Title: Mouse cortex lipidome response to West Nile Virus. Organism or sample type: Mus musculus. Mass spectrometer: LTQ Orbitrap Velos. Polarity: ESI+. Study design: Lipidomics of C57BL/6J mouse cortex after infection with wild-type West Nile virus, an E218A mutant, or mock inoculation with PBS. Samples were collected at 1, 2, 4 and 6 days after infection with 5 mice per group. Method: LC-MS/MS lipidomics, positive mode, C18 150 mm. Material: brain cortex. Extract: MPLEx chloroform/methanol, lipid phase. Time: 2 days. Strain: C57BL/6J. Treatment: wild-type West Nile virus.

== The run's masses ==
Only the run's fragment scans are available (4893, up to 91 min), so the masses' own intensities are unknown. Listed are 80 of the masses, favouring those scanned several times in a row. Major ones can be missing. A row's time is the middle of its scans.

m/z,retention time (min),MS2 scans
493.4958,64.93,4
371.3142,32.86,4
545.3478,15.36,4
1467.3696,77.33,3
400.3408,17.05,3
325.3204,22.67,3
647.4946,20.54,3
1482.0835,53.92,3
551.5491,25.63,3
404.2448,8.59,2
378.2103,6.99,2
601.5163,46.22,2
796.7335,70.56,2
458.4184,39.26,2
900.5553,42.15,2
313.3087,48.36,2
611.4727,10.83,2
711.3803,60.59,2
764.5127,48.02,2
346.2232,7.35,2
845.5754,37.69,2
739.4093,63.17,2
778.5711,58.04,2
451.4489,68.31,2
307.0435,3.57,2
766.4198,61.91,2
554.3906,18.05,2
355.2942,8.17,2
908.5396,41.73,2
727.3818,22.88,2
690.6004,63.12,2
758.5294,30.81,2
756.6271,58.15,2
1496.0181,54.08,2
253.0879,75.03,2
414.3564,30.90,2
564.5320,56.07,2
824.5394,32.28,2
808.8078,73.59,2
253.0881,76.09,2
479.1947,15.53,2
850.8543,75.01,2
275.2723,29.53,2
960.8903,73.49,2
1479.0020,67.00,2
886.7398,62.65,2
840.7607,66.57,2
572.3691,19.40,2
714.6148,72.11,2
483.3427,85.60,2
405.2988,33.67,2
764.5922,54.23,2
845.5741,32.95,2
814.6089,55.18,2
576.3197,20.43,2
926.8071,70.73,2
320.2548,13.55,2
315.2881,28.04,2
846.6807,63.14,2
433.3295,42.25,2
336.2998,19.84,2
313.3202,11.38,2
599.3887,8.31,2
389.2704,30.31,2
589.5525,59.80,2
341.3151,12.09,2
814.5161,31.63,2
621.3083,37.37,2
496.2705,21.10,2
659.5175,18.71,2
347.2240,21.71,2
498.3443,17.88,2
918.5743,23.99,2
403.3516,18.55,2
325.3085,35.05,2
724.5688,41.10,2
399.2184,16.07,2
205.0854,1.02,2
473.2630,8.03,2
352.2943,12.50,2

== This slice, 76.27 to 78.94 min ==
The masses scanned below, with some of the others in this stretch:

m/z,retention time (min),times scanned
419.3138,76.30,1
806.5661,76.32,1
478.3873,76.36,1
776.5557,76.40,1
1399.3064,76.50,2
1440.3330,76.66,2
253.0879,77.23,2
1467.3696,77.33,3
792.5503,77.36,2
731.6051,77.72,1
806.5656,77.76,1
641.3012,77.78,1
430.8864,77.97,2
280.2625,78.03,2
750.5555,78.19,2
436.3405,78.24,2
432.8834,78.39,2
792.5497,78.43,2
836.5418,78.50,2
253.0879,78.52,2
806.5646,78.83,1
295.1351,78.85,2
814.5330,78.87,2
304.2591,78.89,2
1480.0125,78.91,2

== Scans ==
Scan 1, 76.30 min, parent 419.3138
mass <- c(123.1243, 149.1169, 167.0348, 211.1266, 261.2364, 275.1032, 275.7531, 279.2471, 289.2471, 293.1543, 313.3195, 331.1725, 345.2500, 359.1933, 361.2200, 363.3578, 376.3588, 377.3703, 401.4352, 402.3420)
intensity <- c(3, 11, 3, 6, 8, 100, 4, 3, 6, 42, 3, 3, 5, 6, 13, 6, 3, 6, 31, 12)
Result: Ion formula probably C26H43O4+. A better scan would help confirm this. Some main peaks are unassigned, so the spectrum may be mixed.

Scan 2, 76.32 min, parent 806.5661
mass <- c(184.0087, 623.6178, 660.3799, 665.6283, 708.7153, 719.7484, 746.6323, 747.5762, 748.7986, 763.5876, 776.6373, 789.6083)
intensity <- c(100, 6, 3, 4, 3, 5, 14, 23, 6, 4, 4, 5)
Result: Ion formula probably C46H81NO8P+.

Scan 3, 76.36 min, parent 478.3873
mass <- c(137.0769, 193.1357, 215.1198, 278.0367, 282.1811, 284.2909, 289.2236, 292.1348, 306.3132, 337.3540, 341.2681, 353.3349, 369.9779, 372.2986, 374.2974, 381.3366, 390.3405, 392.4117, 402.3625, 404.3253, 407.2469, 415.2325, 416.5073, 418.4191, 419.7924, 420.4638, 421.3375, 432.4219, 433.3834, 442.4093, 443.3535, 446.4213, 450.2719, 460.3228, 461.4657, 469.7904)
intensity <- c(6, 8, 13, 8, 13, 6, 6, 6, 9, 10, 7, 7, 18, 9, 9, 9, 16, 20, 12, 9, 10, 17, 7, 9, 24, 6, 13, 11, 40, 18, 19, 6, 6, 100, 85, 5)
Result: Ion formula probably C29H52NO4+.

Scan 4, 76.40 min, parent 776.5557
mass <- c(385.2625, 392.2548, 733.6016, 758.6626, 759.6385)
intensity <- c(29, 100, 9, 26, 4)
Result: Ion formula C45H79NO7P+; adduct and structure open. A better scan would help confirm this.
Peaks:
  392.2548: C19H39NO5P+

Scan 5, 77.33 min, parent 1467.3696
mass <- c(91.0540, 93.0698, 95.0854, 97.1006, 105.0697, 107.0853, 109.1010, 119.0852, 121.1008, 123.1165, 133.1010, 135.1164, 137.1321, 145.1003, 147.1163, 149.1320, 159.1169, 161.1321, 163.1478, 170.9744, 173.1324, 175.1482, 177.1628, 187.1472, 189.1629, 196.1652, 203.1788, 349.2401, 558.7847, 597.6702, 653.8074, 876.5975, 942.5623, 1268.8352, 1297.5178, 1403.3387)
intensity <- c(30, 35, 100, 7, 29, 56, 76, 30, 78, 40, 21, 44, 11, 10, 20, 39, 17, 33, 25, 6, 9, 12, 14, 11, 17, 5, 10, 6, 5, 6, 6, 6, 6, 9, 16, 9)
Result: Fragments with one fitting formula: 173.1324 C13H17+, 163.1478 C12H19+, 161.1321 C12H17+, 159.1169 C12H15+, 149.1320 C11H17+, 147.1163 C11H15+, 145.1003 C11H13+, 137.1321 C10H17+, 135.1164 C10H15+, 133.1010 C10H13+, 123.1165 C9H15+, 121.1008 C9H13+, 119.0852 C9H11+, 109.1010 C8H13+, 107.0853 C8H11+, 105.0697 C8H9+, 97.1006 C7H13+, 95.0854 C7H11+, 93.0698 C7H9+, 91.0540 C7H7+. Commonly read as 91.0540 (benzyl or tropylium), though other structures fit.

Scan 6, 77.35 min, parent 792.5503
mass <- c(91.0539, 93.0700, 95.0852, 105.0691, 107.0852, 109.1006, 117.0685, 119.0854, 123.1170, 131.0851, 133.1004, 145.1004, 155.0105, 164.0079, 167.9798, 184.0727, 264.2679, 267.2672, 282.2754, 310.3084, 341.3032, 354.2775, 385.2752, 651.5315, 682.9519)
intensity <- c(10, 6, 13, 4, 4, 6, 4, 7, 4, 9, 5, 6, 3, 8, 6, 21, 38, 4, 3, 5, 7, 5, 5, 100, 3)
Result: Ion formula C45H79NO8P+; adduct and structure open.

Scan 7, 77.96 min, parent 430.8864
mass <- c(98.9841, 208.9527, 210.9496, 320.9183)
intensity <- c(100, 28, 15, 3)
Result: Reads as inorganic or metal-containing ion.

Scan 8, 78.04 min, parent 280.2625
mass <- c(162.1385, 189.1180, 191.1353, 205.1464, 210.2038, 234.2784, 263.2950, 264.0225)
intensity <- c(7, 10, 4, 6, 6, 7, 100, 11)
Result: Ion formula probably C18H34NO+. Some main peaks are unassigned, so the spectrum may be mixed.

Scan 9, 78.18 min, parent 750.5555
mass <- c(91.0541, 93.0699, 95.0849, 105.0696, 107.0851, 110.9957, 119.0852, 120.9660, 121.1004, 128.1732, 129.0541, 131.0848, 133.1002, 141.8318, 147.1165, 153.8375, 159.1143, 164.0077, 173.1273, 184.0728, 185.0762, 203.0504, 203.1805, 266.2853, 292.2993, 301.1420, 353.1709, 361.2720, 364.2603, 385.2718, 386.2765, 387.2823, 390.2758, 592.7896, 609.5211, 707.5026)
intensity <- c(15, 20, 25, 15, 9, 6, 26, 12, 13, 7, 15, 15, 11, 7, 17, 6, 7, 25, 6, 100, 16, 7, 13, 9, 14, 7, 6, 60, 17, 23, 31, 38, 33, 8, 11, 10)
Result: Fragments with one fitting formula: 147.1165 C11H15+, 133.1002 C10H13+, 131.0848 C10H11+, 121.1004 C9H13+, 119.0852 C9H11+, 107.0851 C8H11+, 105.0696 C8H9+, 95.0849 C7H11+, 93.0699 C7H9+, 91.0541 C7H7+.

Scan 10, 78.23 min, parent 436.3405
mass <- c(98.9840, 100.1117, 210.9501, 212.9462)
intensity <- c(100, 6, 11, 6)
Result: Ion formula probably C26H46NO4+. A better scan would help confirm this. Some main peaks are unassigned, so the spectrum may be mixed.

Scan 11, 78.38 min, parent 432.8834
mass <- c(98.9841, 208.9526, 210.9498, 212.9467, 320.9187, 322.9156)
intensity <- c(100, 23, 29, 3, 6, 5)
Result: Reads as inorganic or metal-containing ion.

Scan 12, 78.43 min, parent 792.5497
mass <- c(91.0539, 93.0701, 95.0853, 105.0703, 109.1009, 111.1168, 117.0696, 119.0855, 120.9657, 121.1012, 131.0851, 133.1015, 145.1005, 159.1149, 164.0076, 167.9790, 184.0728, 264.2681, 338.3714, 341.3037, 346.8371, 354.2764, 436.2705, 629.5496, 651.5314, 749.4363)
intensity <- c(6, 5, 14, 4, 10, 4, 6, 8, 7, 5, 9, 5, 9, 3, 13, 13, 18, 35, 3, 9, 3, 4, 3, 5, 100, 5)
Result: Ion formula C45H79NO8P+; adduct and structure open.

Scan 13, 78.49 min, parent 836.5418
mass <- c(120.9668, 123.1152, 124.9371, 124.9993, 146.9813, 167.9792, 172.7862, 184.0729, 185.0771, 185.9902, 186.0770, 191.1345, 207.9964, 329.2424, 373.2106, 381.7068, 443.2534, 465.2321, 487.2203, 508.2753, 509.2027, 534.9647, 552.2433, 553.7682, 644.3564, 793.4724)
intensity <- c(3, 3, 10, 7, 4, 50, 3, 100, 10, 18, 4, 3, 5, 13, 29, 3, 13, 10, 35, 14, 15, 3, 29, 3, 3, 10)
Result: Ion formula probably C46H79NO10P+.

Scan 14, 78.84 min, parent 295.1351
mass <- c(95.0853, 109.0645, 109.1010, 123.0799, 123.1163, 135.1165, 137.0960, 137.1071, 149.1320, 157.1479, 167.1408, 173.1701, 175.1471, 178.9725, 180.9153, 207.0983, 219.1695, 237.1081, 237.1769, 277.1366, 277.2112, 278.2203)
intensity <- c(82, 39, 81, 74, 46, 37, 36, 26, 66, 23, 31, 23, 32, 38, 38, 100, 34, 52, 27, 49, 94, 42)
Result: Fragments with one fitting formula: 149.1320 C11H17+, 137.0960 C9H13O+, 135.1165 C10H15+, 123.1163 C9H15+, 109.1010 C8H13+, 109.0645 C7H9O+, 95.0853 C7H11+.

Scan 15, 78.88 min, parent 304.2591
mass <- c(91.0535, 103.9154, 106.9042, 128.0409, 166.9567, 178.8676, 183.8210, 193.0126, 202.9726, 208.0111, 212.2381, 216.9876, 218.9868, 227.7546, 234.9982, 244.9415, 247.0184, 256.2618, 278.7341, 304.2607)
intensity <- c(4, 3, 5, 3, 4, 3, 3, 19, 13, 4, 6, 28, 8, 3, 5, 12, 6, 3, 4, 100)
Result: Ion formula C18H35NNaO+; adduct and structure open. This ion alone may not settle the call.

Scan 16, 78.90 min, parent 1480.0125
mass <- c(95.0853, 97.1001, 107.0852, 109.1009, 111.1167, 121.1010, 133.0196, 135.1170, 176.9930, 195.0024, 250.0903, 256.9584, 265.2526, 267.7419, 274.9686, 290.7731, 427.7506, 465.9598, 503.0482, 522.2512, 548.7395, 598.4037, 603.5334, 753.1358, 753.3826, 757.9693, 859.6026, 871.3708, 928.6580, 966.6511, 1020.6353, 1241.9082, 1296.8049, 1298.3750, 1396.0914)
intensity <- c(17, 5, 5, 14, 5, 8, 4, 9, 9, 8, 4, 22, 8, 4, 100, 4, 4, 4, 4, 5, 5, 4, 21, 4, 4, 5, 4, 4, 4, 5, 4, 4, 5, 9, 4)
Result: Fragments with one fitting formula: 135.1170 C10H15+, 121.1010 C9H13+, 109.1009 C8H13+, 95.0853 C7H11+.

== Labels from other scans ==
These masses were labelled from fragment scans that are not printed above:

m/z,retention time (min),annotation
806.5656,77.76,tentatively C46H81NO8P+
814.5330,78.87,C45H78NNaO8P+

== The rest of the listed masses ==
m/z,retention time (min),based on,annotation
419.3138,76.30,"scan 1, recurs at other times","tentatively C26H43O4+ (the spectrum may be mixed) (perhaps background, or a peak's tail)"
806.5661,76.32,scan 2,tentatively C46H81NO8P+
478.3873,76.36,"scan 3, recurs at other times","tentatively C29H52NO4+ (perhaps background, or a peak's tail)"
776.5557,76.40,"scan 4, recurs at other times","probably C45H79NO7P+ (perhaps background, or a peak's tail)"
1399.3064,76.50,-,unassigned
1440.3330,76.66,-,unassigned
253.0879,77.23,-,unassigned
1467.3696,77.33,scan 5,unassigned
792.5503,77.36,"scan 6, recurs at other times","probably C45H79NO8P+ (perhaps background, or a peak's tail)"
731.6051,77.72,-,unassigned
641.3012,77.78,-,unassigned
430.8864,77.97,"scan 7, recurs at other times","probably an inorganic or metal-containing ion (perhaps background, or a peak's tail)"
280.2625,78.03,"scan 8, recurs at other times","tentatively C18H34NO+ (the spectrum may be mixed) (perhaps background, or a peak's tail)"
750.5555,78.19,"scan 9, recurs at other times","unassigned (perhaps background, or a peak's tail)"
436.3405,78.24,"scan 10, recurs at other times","tentatively C26H46NO4+ (the spectrum may be mixed) (perhaps background, or a peak's tail)"
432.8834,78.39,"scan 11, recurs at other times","probably an inorganic or metal-containing ion (perhaps background, or a peak's tail)"
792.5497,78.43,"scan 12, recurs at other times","probably C45H79NO8P+ (perhaps background, or a peak's tail)"
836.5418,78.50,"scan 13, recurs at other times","tentatively C46H79NO10P+ (perhaps background, or a peak's tail)"
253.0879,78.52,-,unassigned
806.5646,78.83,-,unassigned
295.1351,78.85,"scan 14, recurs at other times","unassigned (perhaps background, or a peak's tail)"
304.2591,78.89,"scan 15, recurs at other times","probably C18H35NNaO+ (perhaps background, or a peak's tail)"
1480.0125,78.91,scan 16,unassigned